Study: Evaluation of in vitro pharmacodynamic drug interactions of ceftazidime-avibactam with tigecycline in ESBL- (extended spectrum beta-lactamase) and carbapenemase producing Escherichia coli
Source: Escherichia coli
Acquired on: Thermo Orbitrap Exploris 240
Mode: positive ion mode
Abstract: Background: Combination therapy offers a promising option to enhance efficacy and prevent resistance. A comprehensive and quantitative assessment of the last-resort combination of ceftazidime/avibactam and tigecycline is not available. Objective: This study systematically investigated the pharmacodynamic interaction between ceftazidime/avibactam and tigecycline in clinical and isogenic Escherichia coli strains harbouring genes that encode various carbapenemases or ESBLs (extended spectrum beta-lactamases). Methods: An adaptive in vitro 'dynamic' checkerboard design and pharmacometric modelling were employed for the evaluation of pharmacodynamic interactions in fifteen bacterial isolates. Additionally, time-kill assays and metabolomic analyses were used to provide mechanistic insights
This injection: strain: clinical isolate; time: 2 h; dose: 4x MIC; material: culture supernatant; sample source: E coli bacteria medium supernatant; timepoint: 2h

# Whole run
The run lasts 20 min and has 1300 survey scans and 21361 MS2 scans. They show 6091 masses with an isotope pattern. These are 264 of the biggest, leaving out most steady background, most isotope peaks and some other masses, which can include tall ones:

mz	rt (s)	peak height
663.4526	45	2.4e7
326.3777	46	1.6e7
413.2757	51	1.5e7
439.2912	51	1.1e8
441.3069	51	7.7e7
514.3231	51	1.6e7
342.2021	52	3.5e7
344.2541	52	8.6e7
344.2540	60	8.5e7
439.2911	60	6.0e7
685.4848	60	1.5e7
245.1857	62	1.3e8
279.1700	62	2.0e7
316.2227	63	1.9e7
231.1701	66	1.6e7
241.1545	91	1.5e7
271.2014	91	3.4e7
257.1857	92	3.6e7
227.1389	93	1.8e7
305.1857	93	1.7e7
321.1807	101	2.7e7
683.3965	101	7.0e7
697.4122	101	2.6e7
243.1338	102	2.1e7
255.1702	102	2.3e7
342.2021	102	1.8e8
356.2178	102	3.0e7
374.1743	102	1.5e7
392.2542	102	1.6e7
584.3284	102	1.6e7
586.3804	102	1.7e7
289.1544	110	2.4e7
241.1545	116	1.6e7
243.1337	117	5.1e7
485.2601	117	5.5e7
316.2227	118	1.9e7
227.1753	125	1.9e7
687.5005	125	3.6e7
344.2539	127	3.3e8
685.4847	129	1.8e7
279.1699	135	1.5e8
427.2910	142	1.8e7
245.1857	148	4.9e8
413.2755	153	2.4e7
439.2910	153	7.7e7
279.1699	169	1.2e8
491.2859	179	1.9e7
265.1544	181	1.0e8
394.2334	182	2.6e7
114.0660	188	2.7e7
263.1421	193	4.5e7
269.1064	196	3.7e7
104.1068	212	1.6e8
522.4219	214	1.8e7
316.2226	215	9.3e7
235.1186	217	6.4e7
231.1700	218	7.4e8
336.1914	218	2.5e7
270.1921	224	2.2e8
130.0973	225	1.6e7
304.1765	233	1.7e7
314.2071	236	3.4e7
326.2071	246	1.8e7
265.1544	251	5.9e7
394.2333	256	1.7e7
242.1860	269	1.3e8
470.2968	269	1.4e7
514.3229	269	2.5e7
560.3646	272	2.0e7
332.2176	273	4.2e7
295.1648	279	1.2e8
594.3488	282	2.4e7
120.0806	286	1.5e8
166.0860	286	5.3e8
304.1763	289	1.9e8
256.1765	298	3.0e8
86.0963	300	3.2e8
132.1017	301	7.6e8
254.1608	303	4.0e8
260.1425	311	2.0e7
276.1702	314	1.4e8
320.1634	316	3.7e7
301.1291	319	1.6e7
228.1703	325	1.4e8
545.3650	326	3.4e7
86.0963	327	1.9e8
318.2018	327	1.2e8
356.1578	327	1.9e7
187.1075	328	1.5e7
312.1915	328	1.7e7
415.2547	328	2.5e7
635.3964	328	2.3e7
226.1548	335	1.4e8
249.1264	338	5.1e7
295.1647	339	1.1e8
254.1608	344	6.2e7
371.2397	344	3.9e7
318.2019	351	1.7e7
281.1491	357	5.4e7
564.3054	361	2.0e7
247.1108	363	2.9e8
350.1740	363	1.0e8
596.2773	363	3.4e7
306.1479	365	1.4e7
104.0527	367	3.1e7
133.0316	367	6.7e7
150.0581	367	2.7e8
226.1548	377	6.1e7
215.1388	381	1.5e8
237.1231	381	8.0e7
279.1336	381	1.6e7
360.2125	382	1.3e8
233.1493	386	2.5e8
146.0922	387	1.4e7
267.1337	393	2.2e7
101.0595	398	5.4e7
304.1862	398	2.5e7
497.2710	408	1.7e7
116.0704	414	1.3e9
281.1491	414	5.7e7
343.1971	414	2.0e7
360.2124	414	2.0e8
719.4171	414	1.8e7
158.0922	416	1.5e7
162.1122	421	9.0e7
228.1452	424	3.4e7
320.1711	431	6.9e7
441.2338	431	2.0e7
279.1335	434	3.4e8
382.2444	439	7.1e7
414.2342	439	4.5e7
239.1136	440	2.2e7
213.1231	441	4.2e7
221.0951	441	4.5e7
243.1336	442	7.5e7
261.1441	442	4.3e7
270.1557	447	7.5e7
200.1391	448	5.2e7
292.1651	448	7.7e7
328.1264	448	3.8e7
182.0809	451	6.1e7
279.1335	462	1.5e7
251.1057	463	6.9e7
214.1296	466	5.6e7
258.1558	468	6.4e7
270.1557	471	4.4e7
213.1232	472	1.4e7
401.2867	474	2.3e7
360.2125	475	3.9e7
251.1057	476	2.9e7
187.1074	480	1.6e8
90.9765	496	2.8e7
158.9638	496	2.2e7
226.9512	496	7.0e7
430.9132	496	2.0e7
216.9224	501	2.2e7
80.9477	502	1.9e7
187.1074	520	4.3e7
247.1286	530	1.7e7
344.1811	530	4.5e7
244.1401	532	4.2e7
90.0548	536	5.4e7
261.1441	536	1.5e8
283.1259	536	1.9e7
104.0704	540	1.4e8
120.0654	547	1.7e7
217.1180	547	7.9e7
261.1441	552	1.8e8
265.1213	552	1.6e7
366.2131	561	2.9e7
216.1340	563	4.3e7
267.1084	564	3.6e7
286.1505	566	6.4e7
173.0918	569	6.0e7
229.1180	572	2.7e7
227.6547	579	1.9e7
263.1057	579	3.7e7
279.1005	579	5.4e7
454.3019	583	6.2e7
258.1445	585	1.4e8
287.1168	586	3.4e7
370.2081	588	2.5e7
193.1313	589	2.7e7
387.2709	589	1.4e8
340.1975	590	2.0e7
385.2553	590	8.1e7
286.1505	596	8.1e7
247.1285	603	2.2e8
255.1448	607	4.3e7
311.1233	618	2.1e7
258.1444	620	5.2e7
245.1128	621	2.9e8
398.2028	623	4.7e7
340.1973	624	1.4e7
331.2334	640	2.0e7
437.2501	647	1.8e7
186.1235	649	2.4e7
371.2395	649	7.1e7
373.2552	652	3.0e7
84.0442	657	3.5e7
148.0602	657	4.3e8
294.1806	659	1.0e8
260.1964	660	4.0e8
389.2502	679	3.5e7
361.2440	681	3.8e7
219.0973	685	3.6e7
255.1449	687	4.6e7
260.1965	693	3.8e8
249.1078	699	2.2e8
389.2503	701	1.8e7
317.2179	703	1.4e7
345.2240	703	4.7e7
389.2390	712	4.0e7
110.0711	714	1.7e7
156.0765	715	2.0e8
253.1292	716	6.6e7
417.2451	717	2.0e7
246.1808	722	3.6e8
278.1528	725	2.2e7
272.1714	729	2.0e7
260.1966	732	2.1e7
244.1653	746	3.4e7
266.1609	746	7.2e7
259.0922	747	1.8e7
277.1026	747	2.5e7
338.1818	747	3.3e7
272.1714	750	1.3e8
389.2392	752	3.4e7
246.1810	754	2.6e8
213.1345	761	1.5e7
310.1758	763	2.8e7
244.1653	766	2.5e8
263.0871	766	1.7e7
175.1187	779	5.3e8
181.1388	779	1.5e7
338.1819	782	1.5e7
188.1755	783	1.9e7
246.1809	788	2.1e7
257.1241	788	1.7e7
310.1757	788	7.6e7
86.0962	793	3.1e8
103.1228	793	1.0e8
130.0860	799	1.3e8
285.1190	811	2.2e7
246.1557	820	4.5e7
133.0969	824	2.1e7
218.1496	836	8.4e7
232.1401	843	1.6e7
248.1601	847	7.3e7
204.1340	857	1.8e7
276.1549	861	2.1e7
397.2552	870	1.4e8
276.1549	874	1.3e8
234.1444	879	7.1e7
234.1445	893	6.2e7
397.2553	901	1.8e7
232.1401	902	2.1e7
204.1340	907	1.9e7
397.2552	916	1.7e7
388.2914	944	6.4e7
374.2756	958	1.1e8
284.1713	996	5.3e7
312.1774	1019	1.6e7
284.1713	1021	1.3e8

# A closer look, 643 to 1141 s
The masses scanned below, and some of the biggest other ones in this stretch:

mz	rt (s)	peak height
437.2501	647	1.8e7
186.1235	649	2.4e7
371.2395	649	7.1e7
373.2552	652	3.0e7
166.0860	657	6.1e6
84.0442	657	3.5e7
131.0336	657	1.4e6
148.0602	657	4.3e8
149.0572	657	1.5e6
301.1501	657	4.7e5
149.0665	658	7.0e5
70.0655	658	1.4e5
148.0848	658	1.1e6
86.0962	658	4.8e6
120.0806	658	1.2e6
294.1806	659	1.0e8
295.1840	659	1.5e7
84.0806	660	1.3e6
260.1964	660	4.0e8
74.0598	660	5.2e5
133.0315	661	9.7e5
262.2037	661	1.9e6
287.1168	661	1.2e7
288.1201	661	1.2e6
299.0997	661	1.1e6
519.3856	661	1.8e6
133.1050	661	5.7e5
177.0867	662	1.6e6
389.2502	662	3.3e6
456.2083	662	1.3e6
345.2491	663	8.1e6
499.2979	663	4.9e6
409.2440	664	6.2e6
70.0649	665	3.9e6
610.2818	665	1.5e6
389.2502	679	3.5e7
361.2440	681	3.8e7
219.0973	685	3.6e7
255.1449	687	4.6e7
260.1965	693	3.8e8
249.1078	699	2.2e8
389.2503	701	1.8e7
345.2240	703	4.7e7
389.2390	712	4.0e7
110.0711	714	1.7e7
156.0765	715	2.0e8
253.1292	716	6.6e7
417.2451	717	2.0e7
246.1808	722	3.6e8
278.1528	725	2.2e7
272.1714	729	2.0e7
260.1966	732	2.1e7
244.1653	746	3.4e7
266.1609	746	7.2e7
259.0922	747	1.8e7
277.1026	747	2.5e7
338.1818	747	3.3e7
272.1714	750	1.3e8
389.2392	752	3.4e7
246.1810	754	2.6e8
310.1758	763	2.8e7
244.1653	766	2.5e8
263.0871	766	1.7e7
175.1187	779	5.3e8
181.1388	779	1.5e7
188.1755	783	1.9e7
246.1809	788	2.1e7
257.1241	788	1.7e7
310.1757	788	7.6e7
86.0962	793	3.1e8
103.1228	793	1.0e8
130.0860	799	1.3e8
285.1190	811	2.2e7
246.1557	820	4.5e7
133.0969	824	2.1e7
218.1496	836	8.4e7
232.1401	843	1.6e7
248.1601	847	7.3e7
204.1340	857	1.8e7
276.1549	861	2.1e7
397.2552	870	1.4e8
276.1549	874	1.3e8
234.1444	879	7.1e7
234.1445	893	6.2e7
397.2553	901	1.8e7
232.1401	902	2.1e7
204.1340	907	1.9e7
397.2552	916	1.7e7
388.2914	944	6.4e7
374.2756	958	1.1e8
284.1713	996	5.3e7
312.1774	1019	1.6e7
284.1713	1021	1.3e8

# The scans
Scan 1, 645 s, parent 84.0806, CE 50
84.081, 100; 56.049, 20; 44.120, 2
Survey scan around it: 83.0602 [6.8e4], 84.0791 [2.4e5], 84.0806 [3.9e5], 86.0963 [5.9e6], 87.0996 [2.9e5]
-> Ion C5H10N+, likely [M+H]+ of C5H9N; structure open. A better scan would help confirm this.
Structure candidates for C5H9N [M+H]+, most likely first:
- 31% Pentanenitrile, CCCCC#N
- 5% 2-Methylbutyronitrile, CCC(C)C#N
- 64% other
Annotated peaks:
- 84.081: C5H10N+ precursor
- 56.049: C3H6N+ (loss of C2H4)

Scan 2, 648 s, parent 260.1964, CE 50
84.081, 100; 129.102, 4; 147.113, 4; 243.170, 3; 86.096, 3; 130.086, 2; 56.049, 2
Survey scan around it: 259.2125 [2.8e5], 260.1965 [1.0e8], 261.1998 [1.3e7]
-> Neutral formula C12H25N3O3 ([M+H]+); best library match H-Lys-Leu-OH, SMILES CC(C)CC(NC(=O)C(N)CCCCN)C(=O)O. Regioisomers cannot be ruled out by MS2.
Annotated peaks:
- 243.170: C12H23N2O3+ (loss of NH3)
- 147.113: C6H15N2O2+
- 130.086: C6H12NO2+
- 129.102: C6H13N2O+
- 86.096: C5H12N+
- 84.081: C5H10N+
- 56.049: C3H6N+

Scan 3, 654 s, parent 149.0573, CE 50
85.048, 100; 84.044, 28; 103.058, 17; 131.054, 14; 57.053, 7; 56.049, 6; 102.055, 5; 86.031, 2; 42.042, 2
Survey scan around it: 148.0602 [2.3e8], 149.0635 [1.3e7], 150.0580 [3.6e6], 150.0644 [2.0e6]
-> By mass alone: 102.055 C4H8NO2+, 84.044 C4H6NO+, 56.049 C3H6N+. Formula: undetermined. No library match. The spectrum may be mixed.

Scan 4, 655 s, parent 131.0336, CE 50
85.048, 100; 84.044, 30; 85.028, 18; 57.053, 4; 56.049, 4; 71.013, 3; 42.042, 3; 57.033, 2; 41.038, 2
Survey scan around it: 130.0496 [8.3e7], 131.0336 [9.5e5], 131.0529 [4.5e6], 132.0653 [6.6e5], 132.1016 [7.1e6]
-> Ion C5H7O4+, likely [M+H]+ of C5H6O4; structure open. Some main peaks are unassigned, so the spectrum may be mixed. The spectrum may be mixed.

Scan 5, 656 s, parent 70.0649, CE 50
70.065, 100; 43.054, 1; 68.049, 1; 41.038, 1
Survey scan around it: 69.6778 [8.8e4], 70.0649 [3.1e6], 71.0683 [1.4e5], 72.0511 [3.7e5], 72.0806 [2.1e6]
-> Composition C4H8N+; not identified further. May be an in-source fragment.
Annotated peaks:
- 70.065: C4H8N+ precursor
- 43.054: C3H7+ (loss of HCN)
- 41.038: C3H5+ (loss of CH3N)

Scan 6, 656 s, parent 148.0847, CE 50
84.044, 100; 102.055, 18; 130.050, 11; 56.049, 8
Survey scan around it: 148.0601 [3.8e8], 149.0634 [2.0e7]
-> By mass alone: 102.055 C4H8NO2+, 56.049 C3H6N+. Formula: undetermined. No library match. The spectrum may be mixed.

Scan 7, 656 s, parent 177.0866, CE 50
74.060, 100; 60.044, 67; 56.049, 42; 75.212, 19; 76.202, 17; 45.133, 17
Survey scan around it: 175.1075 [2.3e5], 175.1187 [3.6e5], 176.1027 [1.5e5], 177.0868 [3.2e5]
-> Ion C6H13N2O4+, likely [M+H]+ of C6H12N2O4; structure open. Class: Carboxylic acids and derivatives.
Structure candidates for C6H12N2O4 [M+H]+, most likely first:
- 19% H-Thr-Gly-OH, CC(O)C(N)C(=O)NCC(=O)O
- 12% Glycyl-dl-threonine, CC(O)C(NC(=O)CN)C(=O)O
- 4% H-ser-ala-oh, CC(NC(=O)C(N)CO)C(=O)O
- 3% CNC(CO)C(=O)NCC(=O)O (in silico)
- 62% other
Annotated peaks:
- 74.060: C3H8NO+
- 60.044: C2H6NO+
- 56.049: C3H6N+

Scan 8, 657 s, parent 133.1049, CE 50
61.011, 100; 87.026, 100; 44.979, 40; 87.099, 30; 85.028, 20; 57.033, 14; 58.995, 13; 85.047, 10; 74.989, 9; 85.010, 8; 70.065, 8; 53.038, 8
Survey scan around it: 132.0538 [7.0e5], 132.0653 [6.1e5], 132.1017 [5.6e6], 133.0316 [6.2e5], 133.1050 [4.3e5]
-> Best ion formula, uncertain: C6H14NO2+. What was isolated is the M+1 isotope of that ion. The spectrum may be mixed.

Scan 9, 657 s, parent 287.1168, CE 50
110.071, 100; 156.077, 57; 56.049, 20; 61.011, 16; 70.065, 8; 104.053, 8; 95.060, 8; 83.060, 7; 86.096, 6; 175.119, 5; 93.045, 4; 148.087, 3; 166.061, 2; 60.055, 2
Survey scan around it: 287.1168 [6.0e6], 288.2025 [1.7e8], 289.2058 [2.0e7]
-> [M+H]+ of C11H18N4O3S; probably methionylhistidine, CSCCC(N)C(=O)NC(Cc1cnc[nH]1)C(=O)O or a near isomer.
Annotated peaks:
- 175.119: C6H15N4O2+
- 156.077: C6H10N3O2+
- 110.071: C5H8N3+
- 104.053: C4H10NS+
- 95.060: C5H7N2+
- 93.045: C5H5N2+
- 86.096: C5H12N+
- 83.060: C4H7N2+
- 70.065: C4H8N+
- 61.011: C2H5S+
- 56.049: C3H6N+

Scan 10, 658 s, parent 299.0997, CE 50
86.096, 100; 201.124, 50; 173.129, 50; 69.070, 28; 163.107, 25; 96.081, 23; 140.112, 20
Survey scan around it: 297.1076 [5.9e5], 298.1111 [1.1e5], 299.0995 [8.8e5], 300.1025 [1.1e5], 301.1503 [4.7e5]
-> Ion C9H20N2O7P+, likely [M+H]+ of C9H19N2O7P; structure open. A better scan would help confirm this.
Structure candidates for C9H19N2O7P [M+H]+, most likely first:
- 8% CC(C)CC(NC(=O)C(N)COP(=O)(O)O)C(=O)O (in silico)
- 3% CC(C)CC(N)C(=O)NC(COP(=O)(O)O)C(=O)O (in silico)
- 89% other
Annotated peaks:
- 201.124: C9H17N2O3+ (loss of H3PO4)
- 173.129: C8H17N2O2+
- 163.107: C6H15N2O3+
- 96.081: C6H10N+
- 86.096: C5H12N+
- 69.070: C5H9+

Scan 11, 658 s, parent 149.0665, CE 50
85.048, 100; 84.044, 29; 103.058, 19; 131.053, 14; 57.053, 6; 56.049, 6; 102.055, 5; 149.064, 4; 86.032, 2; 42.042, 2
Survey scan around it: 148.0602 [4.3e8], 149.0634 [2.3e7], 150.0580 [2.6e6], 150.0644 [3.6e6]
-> By mass alone: 102.055 C4H8NO2+, 84.044 C4H6NO+, 56.049 C3H6N+. Formula: undetermined. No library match. The spectrum may be mixed.

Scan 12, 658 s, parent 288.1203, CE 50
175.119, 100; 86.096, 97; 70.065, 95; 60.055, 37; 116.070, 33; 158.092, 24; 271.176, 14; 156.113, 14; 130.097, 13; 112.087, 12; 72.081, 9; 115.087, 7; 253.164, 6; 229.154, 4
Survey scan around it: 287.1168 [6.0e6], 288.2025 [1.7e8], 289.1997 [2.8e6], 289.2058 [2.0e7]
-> Ion C11H19N4O3S+, likely [M+H]+ of C11H18N4O3S; structure open. What was isolated is the M+1 isotope of that ion. The spectrum may be mixed.

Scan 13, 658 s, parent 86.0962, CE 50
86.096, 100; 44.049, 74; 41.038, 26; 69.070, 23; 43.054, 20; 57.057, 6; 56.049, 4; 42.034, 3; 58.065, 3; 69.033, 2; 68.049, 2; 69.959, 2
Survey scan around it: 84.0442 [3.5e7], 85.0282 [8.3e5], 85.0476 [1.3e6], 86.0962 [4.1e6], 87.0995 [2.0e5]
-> Composition C5H12N+; not identified further. May be an in-source fragment.
Annotated peaks:
- 86.096: C5H12N+ precursor
- 69.070: C5H9+ (loss of NH3)
- 56.049: C3H6N+ (loss of C2H6)
- 44.049: C2H6N+ (loss of C3H6)
- 43.054: C3H7+ (loss of C2H5N)
- 42.034: C2H4N+ (loss of C3H8)
- 41.038: C3H5+ (loss of C2H7N)

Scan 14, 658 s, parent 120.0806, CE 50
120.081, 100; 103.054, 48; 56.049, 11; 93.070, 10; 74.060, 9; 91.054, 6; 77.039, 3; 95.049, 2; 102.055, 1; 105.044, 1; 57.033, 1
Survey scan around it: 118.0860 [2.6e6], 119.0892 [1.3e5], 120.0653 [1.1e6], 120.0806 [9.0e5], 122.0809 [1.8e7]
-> Composition C8H10N+; not identified further. May be an in-source fragment.
Annotated peaks:
- 120.081: C8H10N+ precursor
- 103.054: C8H7+ (loss of NH3)
- 93.070: C7H9+ (loss of HCN)
- 91.054: C7H7+ (loss of CH3N)
- 77.039: C6H5+ (loss of C2H5N)
- 56.049: C3H6N+ (loss of C5H4)

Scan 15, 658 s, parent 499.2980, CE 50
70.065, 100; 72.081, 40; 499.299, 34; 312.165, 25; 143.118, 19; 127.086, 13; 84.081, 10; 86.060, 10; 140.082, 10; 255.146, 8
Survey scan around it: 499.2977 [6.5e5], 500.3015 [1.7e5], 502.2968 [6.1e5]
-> Ion C21H39N8O6+, likely [M+H]+ of C21H38N8O6; structure open. Class: Polypeptides.
Annotated peaks:
- 499.299: C21H39N8O6+ precursor
- 312.165: C13H22N5O4+
- 255.146: C11H19N4O3+
- 143.118: C7H15N2O+
- 140.082: C6H10N3O+
- 127.086: C6H11N2O+
- 86.060: C4H8NO+
- 84.081: C5H10N+
- 72.081: C4H10N+
- 70.065: C4H8N+

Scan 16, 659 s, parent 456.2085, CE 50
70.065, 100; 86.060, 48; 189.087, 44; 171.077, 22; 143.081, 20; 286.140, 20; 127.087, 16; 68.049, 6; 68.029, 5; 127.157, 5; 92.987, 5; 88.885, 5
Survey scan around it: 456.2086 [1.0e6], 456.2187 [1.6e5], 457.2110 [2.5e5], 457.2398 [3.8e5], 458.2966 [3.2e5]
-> Ion C19H30N5O8+, likely [M+H]+ of C19H29N5O8; structure open.
Annotated peaks:
- 286.140: C12H20N3O5+
- 189.087: C7H13N2O4+
- 171.077: C7H11N2O3+
- 143.081: C6H11N2O2+
- 127.087: C6H11N2O+
- 86.060: C4H8NO+
- 70.065: C4H8N+
- 68.049: C4H6N+

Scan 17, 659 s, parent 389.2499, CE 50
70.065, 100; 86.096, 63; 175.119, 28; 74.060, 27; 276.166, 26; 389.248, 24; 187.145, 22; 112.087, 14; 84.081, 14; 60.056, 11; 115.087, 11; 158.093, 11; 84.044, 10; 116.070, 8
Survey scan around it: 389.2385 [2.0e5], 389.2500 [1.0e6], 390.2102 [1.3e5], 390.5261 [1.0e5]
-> Ion C16H33N6O5+, likely [M+H]+ of C16H32N6O5; structure open. Class: Polypeptides.
Annotated peaks:
- 389.248: C16H33N6O5+ precursor
- 276.166: C10H22N5O4+
- 187.145: C9H19N2O2+
- 175.119: C6H15N4O2+
- 158.093: C6H12N3O2+
- 116.070: C5H10NO2+
- 115.087: C5H11N2O+
- 112.087: C5H10N3+
- 86.096: C5H12N+
- 84.081: C5H10N+
- 84.044: C4H6NO+
- 74.060: C3H8NO+
- 70.065: C4H8N+

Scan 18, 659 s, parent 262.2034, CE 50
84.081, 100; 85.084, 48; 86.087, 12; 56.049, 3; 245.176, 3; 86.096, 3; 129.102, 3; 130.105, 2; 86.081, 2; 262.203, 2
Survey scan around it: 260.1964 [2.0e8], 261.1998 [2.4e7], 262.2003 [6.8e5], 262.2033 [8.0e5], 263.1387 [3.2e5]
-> [M+H]+ of C12H25N3O3; a weak lead is H-Lys-Leu-OH, CC(C)CC(NC(=O)C(N)CCCCN)C(=O)O or something close to it. What was isolated is the M+2 isotope of that ion.

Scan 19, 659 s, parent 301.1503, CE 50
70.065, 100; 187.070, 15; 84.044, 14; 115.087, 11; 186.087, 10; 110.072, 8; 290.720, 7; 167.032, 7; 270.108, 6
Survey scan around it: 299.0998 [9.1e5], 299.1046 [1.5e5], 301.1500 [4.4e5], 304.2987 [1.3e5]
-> [M+H]+ of C12H20N4O5; probably Pro-Gln-Gly, NC(=O)CCC(NC(=O)C1CCCN1)C(=O)NCC(=O)O or a near isomer.
Annotated peaks:
- 270.108: C11H16N3O5+ (loss of CH5N)
- 187.070: C7H11N2O4+
- 186.087: C7H12N3O3+
- 115.087: C5H11N2O+
- 110.072: C5H8N3+
- 84.044: C4H6NO+
- 70.065: C4H8N+

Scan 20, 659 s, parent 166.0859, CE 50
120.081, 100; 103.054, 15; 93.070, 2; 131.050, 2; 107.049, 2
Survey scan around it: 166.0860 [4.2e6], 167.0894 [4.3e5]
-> Neutral formula C9H11NO2 ([M+H]+); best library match Phenylalanine, SMILES NC(Cc1ccccc1)C(=O)O. No standard was run, so an isomer is possible. Compound class: Organic acids and derivatives > Carboxylic acids and derivatives.
Annotated peaks:
- 131.050: C9H7O+ (loss of H2O + NH3)
- 120.081: C8H10N+ (loss of CH2O2)
- 107.049: C7H7O+ (loss of C2H5NO)
- 103.054: C8H7+ (loss of CH5NO2)
- 93.070: C7H9+ (loss of C2H3NO2)

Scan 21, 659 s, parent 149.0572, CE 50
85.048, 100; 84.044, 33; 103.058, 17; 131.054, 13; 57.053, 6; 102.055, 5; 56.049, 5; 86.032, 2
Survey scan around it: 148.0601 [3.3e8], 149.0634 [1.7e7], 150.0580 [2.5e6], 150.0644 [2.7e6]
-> By mass alone: 102.055 C4H8NO2+, 84.044 C4H6NO+, 56.049 C3H6N+. Formula: undetermined. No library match. The spectrum may be mixed.

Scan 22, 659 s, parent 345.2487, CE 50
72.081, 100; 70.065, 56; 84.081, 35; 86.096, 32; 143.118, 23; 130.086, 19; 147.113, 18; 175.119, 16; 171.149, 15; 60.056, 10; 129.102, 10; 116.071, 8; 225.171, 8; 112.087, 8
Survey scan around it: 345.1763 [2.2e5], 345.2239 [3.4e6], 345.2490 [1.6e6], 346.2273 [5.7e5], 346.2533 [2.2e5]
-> Ion C16H33N4O4+, likely [M+H]+ of C16H32N4O4; structure open. The spectrum may be mixed.
Annotated peaks:
- 225.171: C11H21N4O+
- 175.119: C6H15N4O2+
- 171.149: C9H19N2O+
- 147.113: C6H15N2O2+
- 143.118: C7H15N2O+
- 130.086: C6H12NO2+
- 129.102: C6H13N2O+
- 116.071: C5H10NO2+
- 112.087: C5H10N3+
- 86.096: C5H12N+
- 84.081: C5H10N+
- 72.081: C4H10N+
- 70.065: C4H8N+

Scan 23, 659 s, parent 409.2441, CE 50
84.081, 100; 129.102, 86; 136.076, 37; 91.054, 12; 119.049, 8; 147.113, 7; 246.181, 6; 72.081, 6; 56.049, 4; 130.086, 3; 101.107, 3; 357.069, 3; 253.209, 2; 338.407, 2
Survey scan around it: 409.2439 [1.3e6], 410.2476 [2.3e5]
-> [M+H]+ of C20H32N4O5; a weak lead is Lys-Val-Tyr, CC(C)C(NC(=O)C(N)CCCCN)C(=O)NC(Cc1ccc(O)cc1)C(=O)O or something close to it.
Annotated peaks:
- 246.181: C11H24N3O3+
- 147.113: C6H15N2O2+
- 136.076: C8H10NO+
- 129.102: C6H13N2O+
- 119.049: C8H7O+
- 91.054: C7H7+
- 84.081: C5H10N+
- 72.081: C4H10N+

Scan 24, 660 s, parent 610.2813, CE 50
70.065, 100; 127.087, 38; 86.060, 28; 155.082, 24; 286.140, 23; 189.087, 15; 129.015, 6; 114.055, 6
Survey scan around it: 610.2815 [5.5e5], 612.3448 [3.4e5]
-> [M+H]+ of C26H39N7O10; a weak lead is NCC(=O)N1CCCC1C(=O)N1CC(O)CC1C(=O)NCC(=O)N1CCCC1C(=O)N1CC(O)CC1C(=O)NCC(=O)O or something close to it. Class: Carboxylic acids and derivatives.
Annotated peaks:
- 189.087: C7H13N2O4+
- 155.082: C7H11N2O2+
- 127.087: C6H11N2O+
- 114.055: C5H8NO2+
- 86.060: C4H8NO+
- 70.065: C4H8N+

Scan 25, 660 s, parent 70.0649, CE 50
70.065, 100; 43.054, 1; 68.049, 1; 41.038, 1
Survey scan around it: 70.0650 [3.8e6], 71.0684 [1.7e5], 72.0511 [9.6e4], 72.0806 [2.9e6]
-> Comes out with scan 19, whose fragments include this mass, so it may be a piece broken off in the ion source. Going by this scan only: Composition C4H8N+; not identified further. May be an in-source fragment.
Annotated peaks:
- 70.065: C4H8N+ precursor
- 43.054: C3H7+ (loss of HCN)
- 41.038: C3H5+ (loss of CH3N)

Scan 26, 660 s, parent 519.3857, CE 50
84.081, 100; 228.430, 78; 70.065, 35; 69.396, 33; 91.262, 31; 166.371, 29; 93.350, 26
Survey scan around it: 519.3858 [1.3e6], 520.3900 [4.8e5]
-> This mass peaks at the same time as that of scan 2, and together they fit one molecule, C12H25N3O3, as [M+H]+ there and [2M+H]+ here. That would make the ion C24H51N6O6+.

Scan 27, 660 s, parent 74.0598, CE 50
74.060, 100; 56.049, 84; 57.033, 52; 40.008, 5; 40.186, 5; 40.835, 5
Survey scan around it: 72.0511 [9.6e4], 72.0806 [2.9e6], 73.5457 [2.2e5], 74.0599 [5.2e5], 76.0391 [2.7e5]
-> Ion C3H8NO+, likely [M+H]+ of C3H7NO; structure open.
Structure candidates for C3H7NO [M+H]+, most likely first:
- 28% 2-aminoprop-2-en-1-ol, C=C(N)CO
- 14% Propanamide, CCC(N)=O
- 10% Aminoacetone, CC(=O)CN
- 9% N-Methylacetamide, CNC(C)=O
- 39% other
Annotated peaks:
- 74.060: C3H8NO+ precursor
- 57.033: C3H5O+ (loss of NH3)
- 56.049: C3H6N+ (loss of H2O)

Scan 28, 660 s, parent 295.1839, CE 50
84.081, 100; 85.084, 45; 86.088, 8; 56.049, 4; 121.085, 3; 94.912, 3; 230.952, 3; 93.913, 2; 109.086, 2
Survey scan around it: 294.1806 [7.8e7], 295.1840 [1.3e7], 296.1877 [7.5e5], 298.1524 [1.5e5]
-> [M+H]+ of C15H23N3O3; a weak lead is Lysylphenylalanine, NCCCCC(N)C(=O)NC(Cc1ccccc1)C(=O)O or something close to it. What was isolated is the M+1 isotope of that ion.

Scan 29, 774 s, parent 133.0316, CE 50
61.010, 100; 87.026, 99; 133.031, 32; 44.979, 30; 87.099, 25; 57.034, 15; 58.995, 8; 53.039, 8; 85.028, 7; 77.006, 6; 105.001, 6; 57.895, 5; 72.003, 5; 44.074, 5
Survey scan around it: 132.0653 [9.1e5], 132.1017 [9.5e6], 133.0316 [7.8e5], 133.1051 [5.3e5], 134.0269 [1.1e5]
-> Composition C5H9O2S+; not identified further.
Annotated peaks:
- 133.031: C5H9O2S+ precursor
- 105.001: C3H5O2S+ (loss of C2H4)
- 87.026: C4H7S+ (loss of CH2O2)
- 85.028: C4H5O2+ (loss of CH4S)
- 77.006: C2H5OS+ (loss of C3H4O)
- 61.010: C2H5S+ (loss of C3H4O2)
- 58.995: C2H3S+ (loss of C3H6O2)
- 57.034: C3H5O+ (loss of C2H4OS)
- 53.039: C4H5+ (loss of CH4O2S)
- 44.979: CHS+ (loss of C4H8O2)

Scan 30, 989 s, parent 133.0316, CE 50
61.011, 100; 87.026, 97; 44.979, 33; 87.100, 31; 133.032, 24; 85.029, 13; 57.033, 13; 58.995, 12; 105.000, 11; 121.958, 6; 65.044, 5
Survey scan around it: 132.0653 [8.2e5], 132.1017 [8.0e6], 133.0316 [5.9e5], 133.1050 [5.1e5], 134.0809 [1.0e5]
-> Ion C5H9O2S+, likely [M+H]+ of C5H8O2S; structure open. The spectrum may be mixed.
Structure candidates for C5H8O2S [M+H]+, most likely first:
- 19% 3-methylsulfanyloxolan-2-one, CSC1CCOC1=O
- 81% other
Annotated peaks:
- 133.032: C5H9O2S+ precursor
- 105.000: C3H5O2S+ (loss of C2H4)
- 87.026: C4H7S+ (loss of CH2O2)
- 85.029: C4H5O2+ (loss of CH4S)
- 61.011: C2H5S+ (loss of C3H4O2)
- 58.995: C2H3S+ (loss of C3H6O2)
- 57.033: C3H5O+ (loss of C2H4OS)
- 44.979: CHS+ (loss of C4H8O2)

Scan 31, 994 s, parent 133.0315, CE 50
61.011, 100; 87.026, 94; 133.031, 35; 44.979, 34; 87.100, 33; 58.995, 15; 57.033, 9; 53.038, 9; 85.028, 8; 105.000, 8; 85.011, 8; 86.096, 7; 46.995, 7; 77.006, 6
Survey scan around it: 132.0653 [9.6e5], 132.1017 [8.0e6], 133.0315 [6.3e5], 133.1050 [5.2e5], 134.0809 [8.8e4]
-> Ion C5H9O2S+, likely [M+H]+ of C5H8O2S; structure open. The spectrum may be mixed.
Structure candidates for C5H8O2S [M+H]+, most likely first:
- 19% 3-methylsulfanyloxolan-2-one, CSC1CCOC1=O
- 81% other
Annotated peaks:
- 133.031: C5H9O2S+ precursor
- 105.000: C3H5O2S+ (loss of C2H4)
- 87.026: C4H7S+ (loss of CH2O2)
- 85.028: C4H5O2+ (loss of CH4S)
- 85.011: C4H5S+ (loss of CH4O2)
- 77.006: C2H5OS+ (loss of C3H4O)
- 61.011: C2H5S+ (loss of C3H4O2)
- 58.995: C2H3S+ (loss of C3H6O2)
- 57.033: C3H5O+ (loss of C2H4OS)
- 53.038: C4H5+ (loss of CH4O2S)
- 46.995: CH3S+ (loss of C4H6O2)
- 44.979: CHS+ (loss of C4H8O2)

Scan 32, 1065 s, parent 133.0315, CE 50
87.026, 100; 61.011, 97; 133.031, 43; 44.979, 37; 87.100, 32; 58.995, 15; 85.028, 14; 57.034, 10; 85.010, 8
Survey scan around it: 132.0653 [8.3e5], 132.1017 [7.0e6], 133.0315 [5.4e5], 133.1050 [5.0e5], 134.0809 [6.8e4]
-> Ion C5H9O2S+, likely [M+H]+ of C5H8O2S; structure open. The spectrum may be mixed.
Structure candidates for C5H8O2S [M+H]+, most likely first:
- 19% 3-methylsulfanyloxolan-2-one, CSC1CCOC1=O
- 81% other
Annotated peaks:
- 133.031: C5H9O2S+ precursor
- 87.026: C4H7S+ (loss of CH2O2)
- 85.028: C4H5O2+ (loss of CH4S)
- 85.010: C4H5S+ (loss of CH4O2)
- 61.011: C2H5S+ (loss of C3H4O2)
- 58.995: C2H3S+ (loss of C3H6O2)
- 57.034: C3H5O+ (loss of C2H4OS)
- 44.979: CHS+ (loss of C4H8O2)

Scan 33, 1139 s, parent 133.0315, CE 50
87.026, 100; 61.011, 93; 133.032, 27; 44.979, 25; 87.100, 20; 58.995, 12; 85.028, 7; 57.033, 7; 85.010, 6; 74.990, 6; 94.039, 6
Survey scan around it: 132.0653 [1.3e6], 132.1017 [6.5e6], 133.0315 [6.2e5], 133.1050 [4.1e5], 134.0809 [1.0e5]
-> Composition C5H9O2S+; not identified further.
Annotated peaks:
- 133.032: C5H9O2S+ precursor
- 87.026: C4H7S+ (loss of CH2O2)
- 85.028: C4H5O2+ (loss of CH4S)
- 85.010: C4H5S+ (loss of CH4O2)
- 74.990: C2H3OS+ (loss of C3H6O)
- 61.011: C2H5S+ (loss of C3H4O2)
- 58.995: C2H3S+ (loss of C3H6O2)
- 57.033: C3H5O+ (loss of C2H4OS)
- 44.979: CHS+ (loss of C4H8O2)

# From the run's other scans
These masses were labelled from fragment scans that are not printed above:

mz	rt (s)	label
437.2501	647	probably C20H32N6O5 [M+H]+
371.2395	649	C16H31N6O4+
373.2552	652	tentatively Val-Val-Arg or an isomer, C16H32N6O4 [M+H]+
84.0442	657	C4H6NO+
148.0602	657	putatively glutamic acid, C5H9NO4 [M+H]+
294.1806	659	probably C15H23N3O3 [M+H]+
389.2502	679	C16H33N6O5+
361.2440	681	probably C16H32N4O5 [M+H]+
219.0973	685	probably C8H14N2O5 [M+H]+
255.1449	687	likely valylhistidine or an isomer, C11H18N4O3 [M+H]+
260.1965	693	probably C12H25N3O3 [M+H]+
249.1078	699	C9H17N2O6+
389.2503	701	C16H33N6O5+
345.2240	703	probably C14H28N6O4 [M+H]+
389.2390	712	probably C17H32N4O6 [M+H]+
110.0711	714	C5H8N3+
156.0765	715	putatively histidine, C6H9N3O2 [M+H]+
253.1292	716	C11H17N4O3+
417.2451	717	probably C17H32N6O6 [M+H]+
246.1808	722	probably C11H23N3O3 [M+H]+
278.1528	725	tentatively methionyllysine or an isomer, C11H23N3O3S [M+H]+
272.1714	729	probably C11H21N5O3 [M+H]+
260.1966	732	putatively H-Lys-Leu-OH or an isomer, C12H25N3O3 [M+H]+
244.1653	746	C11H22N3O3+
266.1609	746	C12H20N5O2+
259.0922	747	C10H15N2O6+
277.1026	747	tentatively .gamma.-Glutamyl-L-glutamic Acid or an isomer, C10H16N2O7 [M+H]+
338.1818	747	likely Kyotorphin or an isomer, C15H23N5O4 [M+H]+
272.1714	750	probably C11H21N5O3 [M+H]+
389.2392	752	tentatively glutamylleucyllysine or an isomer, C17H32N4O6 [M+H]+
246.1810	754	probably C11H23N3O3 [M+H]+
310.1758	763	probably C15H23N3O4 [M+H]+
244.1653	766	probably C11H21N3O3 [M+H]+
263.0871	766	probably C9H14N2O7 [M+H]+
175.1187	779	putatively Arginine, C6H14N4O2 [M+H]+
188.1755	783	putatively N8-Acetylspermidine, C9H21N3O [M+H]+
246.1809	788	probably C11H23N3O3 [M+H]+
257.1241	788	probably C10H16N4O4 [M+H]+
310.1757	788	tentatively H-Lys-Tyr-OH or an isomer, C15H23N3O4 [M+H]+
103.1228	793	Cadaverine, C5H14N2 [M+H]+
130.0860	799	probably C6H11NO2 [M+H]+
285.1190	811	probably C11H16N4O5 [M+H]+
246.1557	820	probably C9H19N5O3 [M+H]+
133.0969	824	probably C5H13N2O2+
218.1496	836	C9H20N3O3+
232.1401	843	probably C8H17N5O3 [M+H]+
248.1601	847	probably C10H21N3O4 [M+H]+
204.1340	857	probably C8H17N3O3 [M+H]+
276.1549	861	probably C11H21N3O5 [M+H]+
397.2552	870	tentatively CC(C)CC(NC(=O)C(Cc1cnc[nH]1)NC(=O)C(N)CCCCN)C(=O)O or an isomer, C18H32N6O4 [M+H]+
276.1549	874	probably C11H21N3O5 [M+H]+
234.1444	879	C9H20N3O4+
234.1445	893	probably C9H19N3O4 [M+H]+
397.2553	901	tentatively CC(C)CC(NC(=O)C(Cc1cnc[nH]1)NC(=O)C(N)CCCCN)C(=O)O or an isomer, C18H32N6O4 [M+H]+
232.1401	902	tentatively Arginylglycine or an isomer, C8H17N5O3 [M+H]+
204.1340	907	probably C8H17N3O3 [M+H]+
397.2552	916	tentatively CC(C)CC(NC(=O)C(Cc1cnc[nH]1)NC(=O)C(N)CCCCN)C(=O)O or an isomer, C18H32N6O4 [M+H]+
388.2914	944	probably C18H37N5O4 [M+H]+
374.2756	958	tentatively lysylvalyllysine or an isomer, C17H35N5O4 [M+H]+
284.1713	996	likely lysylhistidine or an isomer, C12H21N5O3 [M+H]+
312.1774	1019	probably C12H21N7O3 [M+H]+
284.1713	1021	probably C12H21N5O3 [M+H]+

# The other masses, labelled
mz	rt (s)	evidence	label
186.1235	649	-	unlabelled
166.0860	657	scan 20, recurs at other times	putatively Phenylalanine, C9H11NO2 [M+H]+ (perhaps background, or a peak's tail)
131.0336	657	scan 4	probably C5H6O4 [M+H]+ (the spectrum may be mixed)
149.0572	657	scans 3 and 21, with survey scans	probably an isotope peak of 148.0602
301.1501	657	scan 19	likely Pro-Gln-Gly or an isomer, C12H20N4O5 [M+H]+
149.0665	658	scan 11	unlabelled
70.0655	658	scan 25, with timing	C4H8N+, probably an in-source fragment of the molecule that gives 301.1501 (likely Pro-Gln-Gly or an isomer)
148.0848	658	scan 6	unlabelled
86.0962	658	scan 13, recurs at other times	C5H12N+ (perhaps background, or a peak's tail)
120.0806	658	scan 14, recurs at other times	C8H10N+ (perhaps background, or a peak's tail)
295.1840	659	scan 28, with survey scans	probably an isotope peak of 294.1806
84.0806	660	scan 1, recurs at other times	probably C5H9N [M+H]+ (perhaps background, or a peak's tail)
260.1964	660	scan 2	putatively H-Lys-Leu-OH or an isomer, C12H25N3O3 [M+H]+
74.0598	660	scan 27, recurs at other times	probably C3H7NO [M+H]+ (perhaps background, or a peak's tail)
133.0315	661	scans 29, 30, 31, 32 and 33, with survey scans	probably an isotope peak of 131.0336, and not the ion that its scan alone suggests
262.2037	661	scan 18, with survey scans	probably an isotope peak of 260.1964
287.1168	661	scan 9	likely methionylhistidine or an isomer, C11H18N4O3S [M+H]+
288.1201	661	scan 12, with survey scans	probably an isotope peak of 287.1168
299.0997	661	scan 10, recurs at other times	probably C9H19N2O7P [M+H]+ (perhaps background, or a peak's tail)
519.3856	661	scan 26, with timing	probably [2M+H]+ of the molecule that gives 260.1964 (putatively H-Lys-Leu-OH or an isomer)
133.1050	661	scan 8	perhaps an isotope peak of C6H14NO2+
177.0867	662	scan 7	probably C6H12N2O4 [M+H]+
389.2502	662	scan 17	probably C16H32N6O5 [M+H]+
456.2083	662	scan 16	probably C19H29N5O8 [M+H]+
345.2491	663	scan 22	probably C16H32N4O4 [M+H]+ (the spectrum may be mixed)
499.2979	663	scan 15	probably C21H38N8O6 [M+H]+
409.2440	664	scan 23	tentatively Lys-Val-Tyr or an isomer, C20H32N4O5 [M+H]+
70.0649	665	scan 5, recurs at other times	C4H8N+ (perhaps background, or a peak's tail)
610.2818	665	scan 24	tentatively NCC(=O)N1CCCC1C(=O)N1CC(O)CC1C(=O)NCC(=O)N1CCCC1C(=O)N1CC(O)CC1C(=O)NCC(=O)O or an isomer, C26H39N7O10 [M+H]+
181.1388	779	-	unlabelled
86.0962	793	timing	probably [M+H-NH3]+ of the molecule that gives 103.1228 (Cadaverine)

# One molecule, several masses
- At 657 s, 2 masses probably come from one molecule, likely Pro-Gln-Gly or an isomer (C12H20N4O5): 301.1501 [M+H]+ and 70.0655 fragment.
- At 660 s, 2 masses probably come from one molecule, putatively H-Lys-Leu-OH or an isomer (C12H25N3O3): 260.1964 [M+H]+ and 519.3856 [2M+H]+.
- At 793 s, 2 masses probably come from one molecule, Cadaverine (C5H14N2): 103.1228 [M+H]+ and 86.0962 [M+H-NH3]+.